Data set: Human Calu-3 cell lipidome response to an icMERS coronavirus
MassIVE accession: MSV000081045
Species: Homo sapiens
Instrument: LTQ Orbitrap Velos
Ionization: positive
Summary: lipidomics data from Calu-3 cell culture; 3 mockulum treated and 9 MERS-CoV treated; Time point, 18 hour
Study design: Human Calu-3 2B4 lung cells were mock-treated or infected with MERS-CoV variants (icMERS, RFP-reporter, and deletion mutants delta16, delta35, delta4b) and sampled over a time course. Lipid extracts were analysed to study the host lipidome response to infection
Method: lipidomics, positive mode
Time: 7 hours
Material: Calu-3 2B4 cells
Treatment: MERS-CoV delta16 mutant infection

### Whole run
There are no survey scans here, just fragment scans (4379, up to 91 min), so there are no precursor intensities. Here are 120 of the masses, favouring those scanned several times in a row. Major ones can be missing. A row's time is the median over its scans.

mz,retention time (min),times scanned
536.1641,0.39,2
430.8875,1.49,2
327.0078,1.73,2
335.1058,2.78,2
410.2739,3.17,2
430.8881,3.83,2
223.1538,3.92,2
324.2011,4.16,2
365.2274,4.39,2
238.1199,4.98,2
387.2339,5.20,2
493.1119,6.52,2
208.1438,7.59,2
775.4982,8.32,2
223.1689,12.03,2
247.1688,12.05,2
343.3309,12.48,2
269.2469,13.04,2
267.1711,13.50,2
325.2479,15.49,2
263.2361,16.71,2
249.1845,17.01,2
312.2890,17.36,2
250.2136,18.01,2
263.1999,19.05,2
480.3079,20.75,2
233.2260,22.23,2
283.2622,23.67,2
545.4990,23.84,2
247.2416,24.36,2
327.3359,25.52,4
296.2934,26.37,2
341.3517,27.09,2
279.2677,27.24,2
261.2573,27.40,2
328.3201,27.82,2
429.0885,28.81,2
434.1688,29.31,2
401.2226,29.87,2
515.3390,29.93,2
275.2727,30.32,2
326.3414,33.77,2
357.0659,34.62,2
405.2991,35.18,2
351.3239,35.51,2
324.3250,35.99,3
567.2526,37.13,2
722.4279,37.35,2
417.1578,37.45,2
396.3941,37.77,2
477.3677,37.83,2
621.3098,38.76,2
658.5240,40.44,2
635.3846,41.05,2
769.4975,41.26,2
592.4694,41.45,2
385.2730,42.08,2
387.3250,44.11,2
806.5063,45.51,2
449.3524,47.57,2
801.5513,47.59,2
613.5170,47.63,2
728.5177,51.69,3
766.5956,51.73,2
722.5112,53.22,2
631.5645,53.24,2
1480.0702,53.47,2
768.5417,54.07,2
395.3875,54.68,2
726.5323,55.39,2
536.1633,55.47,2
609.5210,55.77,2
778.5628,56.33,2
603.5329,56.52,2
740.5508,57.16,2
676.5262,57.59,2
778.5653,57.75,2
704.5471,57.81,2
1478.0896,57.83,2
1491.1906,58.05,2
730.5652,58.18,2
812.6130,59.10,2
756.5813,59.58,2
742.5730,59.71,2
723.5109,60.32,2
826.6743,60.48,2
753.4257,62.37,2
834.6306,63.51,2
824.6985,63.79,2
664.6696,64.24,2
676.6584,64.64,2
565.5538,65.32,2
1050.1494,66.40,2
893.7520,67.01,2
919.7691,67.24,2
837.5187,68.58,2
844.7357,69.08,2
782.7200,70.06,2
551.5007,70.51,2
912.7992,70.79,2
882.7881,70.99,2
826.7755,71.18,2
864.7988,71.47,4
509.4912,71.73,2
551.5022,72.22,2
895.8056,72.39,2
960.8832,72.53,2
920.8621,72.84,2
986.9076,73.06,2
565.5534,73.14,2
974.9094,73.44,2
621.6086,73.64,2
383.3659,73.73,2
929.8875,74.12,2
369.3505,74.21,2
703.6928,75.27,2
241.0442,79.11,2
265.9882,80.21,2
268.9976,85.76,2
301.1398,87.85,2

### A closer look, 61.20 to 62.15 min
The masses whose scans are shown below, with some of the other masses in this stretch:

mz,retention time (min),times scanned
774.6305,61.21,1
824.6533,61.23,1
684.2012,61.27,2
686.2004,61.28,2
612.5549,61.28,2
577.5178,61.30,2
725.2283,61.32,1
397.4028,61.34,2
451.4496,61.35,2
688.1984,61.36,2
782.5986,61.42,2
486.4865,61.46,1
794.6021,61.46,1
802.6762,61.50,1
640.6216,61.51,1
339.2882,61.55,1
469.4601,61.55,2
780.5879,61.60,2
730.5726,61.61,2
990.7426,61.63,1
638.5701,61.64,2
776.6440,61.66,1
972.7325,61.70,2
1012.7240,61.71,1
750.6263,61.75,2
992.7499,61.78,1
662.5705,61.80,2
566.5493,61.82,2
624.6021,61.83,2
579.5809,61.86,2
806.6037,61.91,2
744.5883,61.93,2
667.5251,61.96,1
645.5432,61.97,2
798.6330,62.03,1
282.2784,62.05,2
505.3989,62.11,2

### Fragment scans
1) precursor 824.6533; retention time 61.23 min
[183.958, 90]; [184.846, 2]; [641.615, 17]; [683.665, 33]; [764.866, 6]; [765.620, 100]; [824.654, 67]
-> Best ion formula, uncertain: C48H91NO7P+. A better scan would help confirm this.

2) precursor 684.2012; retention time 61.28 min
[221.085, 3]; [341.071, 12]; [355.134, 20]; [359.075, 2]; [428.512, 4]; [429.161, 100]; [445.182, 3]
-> Likely siloxane background ion. A better scan would help confirm this.

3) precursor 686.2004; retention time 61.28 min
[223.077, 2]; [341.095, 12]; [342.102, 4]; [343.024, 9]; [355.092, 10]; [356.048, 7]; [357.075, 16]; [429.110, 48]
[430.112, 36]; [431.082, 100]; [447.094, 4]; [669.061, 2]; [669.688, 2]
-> Likely siloxane background ion. A better scan would help confirm this.

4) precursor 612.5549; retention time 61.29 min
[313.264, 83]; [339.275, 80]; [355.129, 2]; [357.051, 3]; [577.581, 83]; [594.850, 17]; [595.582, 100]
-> The ion is C37H74NO5+. A better scan would help confirm this. Some main peaks are unassigned, so the spectrum may be mixed.

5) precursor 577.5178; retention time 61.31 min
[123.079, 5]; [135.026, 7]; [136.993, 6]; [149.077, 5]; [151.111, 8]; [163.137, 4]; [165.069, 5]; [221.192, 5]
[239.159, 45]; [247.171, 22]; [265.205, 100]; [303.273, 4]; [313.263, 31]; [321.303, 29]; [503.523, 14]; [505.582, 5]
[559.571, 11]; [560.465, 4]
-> Best ion formula, uncertain: C37H69O4+. A better scan would help confirm this.

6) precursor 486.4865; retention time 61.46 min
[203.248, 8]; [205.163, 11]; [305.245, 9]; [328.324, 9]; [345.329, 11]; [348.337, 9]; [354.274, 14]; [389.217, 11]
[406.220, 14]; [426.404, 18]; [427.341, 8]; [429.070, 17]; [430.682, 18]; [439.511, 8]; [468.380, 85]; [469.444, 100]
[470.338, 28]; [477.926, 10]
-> Best ion formula, uncertain: C30H64NO3+. A better scan would help confirm this.

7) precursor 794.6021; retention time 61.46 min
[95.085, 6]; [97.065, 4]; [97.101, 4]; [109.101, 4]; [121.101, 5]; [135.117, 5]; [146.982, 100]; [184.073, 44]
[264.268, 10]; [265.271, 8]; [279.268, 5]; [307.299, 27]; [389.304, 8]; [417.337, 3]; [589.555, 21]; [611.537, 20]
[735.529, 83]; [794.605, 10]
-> Tentatively the lipid PC O-36:2 (C44H86NO7P, [M+Na]+).
Annotated peaks:
95.085 C7H11+
109.101 C8H13+
121.101 C9H13+
135.117 C10H15+
146.982 C2H5NaO4P+
264.268 C18H34N+
279.268 C19H35O+
307.299 C21H39O+
389.304 C25H41O3+
589.555 C39H73O3+
735.529 C41H77NaO7P+ (loss of C3H9N)
794.605 precursor

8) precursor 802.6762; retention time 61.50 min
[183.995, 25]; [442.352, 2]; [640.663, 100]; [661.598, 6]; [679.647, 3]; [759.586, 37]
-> Best ion formula, uncertain: C46H92NO9+. A better scan would help confirm this.

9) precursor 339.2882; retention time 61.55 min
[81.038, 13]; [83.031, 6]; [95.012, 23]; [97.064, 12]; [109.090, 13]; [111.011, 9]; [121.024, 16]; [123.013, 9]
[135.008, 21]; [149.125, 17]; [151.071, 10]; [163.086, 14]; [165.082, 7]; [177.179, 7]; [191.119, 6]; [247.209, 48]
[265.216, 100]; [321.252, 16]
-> Best ion formula, uncertain: C21H39O3+.

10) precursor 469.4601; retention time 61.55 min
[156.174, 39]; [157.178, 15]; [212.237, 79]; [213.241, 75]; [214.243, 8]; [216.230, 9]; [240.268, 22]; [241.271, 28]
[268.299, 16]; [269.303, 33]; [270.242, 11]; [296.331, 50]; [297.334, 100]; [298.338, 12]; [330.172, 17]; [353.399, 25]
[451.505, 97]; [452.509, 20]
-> Best ion formula, uncertain: C30H61O3+. This ion alone may not settle the call.

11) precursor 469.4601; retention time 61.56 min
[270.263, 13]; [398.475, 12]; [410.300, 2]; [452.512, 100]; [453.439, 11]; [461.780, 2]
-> Best ion formula, uncertain: C30H61O3+. This ion alone may not settle the call. Some main peaks are unassigned, so the spectrum may be mixed.

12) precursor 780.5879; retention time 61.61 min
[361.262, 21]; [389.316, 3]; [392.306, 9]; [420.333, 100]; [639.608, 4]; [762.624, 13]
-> Best ion formula, uncertain: C45H83NO7P+. A better scan would help confirm this.

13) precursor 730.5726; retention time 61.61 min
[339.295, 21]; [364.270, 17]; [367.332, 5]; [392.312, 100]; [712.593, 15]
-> Best ion formula, uncertain: C41H81NO7P+.

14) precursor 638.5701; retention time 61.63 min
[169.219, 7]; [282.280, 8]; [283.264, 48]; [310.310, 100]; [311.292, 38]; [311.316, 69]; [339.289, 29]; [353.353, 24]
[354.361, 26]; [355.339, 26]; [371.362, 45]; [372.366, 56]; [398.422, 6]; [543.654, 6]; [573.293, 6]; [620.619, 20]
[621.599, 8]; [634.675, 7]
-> The ion is C39H76NO5+.

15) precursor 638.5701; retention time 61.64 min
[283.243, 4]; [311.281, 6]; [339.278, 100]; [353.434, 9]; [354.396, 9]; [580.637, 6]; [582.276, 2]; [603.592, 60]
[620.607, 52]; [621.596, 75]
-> Best ion formula, uncertain: C39H76NO5+. Some main peaks are unassigned, so the spectrum may be mixed.

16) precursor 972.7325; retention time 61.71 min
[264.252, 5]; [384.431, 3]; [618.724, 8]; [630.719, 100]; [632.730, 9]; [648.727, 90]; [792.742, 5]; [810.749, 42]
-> The ion is C54H102NO13+. A better scan would help confirm this.

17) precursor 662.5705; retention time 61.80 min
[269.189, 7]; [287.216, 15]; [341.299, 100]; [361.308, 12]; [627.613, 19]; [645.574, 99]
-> Best ion formula, uncertain: C41H76NO5+. Some main peaks are unassigned, so the spectrum may be mixed.

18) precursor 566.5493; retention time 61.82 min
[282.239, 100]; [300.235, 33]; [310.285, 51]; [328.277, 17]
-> The ion is C36H72NO3+. A better scan would help confirm this. Some main peaks are unassigned, so the spectrum may be mixed.

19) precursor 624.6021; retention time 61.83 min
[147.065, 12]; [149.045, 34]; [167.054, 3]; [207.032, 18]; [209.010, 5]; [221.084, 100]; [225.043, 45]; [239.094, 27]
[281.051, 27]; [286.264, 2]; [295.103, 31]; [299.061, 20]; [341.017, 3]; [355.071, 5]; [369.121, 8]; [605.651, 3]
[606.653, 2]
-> Small ions: 149.045 C5H9O5+, 147.065 C6H11O4+.

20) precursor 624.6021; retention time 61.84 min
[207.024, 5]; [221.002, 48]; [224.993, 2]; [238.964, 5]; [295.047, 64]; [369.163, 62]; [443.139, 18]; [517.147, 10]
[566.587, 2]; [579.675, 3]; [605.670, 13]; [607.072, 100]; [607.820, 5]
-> Likely siloxane background ion. A better scan would help confirm this.

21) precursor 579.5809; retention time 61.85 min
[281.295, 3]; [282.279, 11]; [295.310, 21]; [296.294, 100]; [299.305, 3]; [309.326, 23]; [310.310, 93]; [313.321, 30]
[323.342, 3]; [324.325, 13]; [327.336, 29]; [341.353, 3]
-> Likely N-[2-(heptadecanoylamino)ethyl]octadecanamide, CCCCCCCCCCCCCCCCCC(=O)NCCNC(=O)CCCCCCCCCCCCCCCC or a close isomer (C37H74N2O2, [M+H]+). Class: Fatty Acyls.
Annotated peaks:
282.279 C18H36NO+
295.310 C19H39N2+
296.294 C19H38NO+
309.326 C20H41N2+
310.310 C20H40NO+
313.321 C19H41N2O+
324.325 C21H42NO+
327.336 C20H43N2O+

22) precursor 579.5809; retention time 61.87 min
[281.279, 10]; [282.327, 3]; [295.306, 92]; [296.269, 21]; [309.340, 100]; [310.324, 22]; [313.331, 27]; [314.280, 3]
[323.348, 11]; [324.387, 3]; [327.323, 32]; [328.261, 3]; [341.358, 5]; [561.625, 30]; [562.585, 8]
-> The ion is C37H75N2O2+. A better scan would help confirm this.

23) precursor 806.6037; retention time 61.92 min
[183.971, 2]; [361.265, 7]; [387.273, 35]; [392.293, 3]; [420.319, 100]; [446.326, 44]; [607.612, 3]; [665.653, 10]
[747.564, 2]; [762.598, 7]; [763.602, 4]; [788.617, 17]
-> The ion is C47H85NO7P+. A better scan would help confirm this.

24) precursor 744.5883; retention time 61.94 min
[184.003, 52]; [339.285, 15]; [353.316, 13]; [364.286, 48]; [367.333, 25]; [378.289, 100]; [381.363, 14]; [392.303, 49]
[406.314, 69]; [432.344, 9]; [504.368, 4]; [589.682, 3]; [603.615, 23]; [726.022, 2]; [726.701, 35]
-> Best ion formula, uncertain: C42H83NO7P+.

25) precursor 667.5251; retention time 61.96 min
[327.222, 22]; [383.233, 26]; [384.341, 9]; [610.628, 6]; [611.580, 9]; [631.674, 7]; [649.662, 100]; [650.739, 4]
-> The ion is C41H72NaO5+. This ion alone may not settle the call.

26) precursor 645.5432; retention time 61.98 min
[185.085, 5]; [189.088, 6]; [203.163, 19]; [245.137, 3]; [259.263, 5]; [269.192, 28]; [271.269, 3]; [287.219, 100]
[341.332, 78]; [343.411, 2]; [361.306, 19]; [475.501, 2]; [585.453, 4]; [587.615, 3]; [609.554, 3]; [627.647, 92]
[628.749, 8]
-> The ion is C41H73O5+. A better scan would help confirm this.

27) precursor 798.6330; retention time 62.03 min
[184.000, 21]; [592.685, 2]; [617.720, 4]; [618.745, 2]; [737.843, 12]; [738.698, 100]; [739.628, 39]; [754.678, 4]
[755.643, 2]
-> Best ion formula, uncertain: C46H89NO7P+. A better scan would help confirm this. Some main peaks are unassigned, so the spectrum may be mixed.

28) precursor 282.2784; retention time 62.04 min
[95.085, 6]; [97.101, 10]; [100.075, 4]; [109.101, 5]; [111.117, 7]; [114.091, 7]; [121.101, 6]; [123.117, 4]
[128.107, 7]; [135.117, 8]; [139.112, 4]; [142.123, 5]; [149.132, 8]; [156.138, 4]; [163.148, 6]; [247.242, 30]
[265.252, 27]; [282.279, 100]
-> Tentatively the lipid FA 18:1 amide (C18H35NO, [M+H]+).
Annotated peaks:
95.085 C7H11+ (loss of C11H25NO)
97.101 C7H13+ (loss of C11H23NO)
100.075 C5H10NO+ (loss of C13H26)
109.101 C8H13+ (loss of C10H23NO)
111.117 C8H15+ (loss of C10H21NO)
114.091 C6H12NO+ (loss of C12H24)
121.101 C9H13+
123.117 C9H15+ (loss of C9H21NO)
128.107 C7H14NO+ (loss of C11H22)
135.117 C10H15+
139.112 C9H15O+ (loss of C9H21N)
142.123 C8H16NO+ (loss of C10H20)
149.132 C11H17+
156.138 C9H18NO+ (loss of C9H18)
247.242 C18H31+ (loss of H2O + NH3)
265.252 C18H33O+ (loss of NH3)
282.279 precursor

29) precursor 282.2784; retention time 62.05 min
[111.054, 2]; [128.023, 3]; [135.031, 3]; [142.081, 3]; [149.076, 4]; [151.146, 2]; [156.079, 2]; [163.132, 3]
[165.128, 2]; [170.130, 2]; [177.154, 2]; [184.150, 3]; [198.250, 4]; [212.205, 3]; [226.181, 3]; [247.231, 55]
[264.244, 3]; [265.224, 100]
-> Best ion formula, uncertain: C18H36NO+. Some main peaks are unassigned, so the spectrum may be mixed.

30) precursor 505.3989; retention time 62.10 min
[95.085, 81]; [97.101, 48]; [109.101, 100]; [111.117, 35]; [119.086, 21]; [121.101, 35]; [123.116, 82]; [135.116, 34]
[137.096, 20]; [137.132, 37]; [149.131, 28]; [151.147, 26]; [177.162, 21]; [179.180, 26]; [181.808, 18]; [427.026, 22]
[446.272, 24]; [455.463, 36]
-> Best ion formula, uncertain: C30H53N2O4+. A better scan would help confirm this.
Annotated peaks:
95.085 C7H11+
97.101 C7H13+
109.101 C8H13+
111.117 C8H15+
119.086 C9H11+
121.101 C9H13+
123.116 C9H15+
137.096 C9H13O+
137.132 C10H17+
149.131 C11H17+
151.147 C11H19+
179.180 C13H23+

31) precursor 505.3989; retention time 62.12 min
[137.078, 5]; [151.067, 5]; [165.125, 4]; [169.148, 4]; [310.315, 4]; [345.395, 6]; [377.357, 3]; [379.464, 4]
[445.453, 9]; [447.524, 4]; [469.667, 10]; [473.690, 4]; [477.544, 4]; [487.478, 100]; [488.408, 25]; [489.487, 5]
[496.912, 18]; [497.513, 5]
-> Best ion formula, uncertain: C30H53N2O4+. A better scan would help confirm this.

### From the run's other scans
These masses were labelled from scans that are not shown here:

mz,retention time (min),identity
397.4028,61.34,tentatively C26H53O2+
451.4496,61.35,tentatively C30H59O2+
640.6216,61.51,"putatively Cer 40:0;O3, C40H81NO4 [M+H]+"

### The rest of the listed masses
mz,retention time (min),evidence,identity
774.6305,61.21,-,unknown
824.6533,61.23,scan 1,tentatively C48H91NO7P+
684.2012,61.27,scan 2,probably a siloxane background ion
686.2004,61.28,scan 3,probably a siloxane background ion
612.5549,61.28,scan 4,probably C37H74NO5+ (the spectrum may be mixed)
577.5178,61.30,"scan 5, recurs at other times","tentatively C37H69O4+ (perhaps background, or a peak's tail)"
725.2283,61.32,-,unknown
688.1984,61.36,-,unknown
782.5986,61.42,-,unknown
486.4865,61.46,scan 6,tentatively C30H64NO3+
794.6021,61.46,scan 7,"tentatively PC O-36:2, C44H86NO7P [M+Na]+"
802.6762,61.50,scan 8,tentatively C46H92NO9+
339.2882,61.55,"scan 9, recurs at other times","tentatively C21H39O3+ (perhaps background, or a peak's tail)"
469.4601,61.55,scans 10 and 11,tentatively C30H61O3+
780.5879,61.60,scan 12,tentatively C45H83NO7P+
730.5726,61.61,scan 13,tentatively C41H81NO7P+
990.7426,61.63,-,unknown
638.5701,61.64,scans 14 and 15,probably C39H76NO5+
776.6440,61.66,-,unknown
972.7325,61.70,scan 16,probably C54H102NO13+
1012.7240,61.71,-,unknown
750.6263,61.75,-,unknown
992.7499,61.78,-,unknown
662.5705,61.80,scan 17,tentatively C41H76NO5+ (the spectrum may be mixed)
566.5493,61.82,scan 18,probably C36H72NO3+ (the spectrum may be mixed)
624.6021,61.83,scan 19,unknown
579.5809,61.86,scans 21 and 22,"likely N-[2-(heptadecanoylamino)ethyl]octadecanamide or an isomer, C37H74N2O2 [M+H]+, usually a lab contaminant"
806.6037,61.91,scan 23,probably C47H85NO7P+
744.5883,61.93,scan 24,tentatively C42H83NO7P+
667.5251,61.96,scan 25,probably C41H72NaO5+
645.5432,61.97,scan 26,probably C41H73O5+
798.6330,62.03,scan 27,tentatively C46H89NO7P+ (the spectrum may be mixed)
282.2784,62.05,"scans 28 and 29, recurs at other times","tentatively FA 18:1 amide, C18H35NO [M+H]+, usually a lab contaminant (perhaps background, or a peak's tail)"
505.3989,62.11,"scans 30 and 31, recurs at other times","tentatively C30H53N2O4+ (perhaps background, or a peak's tail)"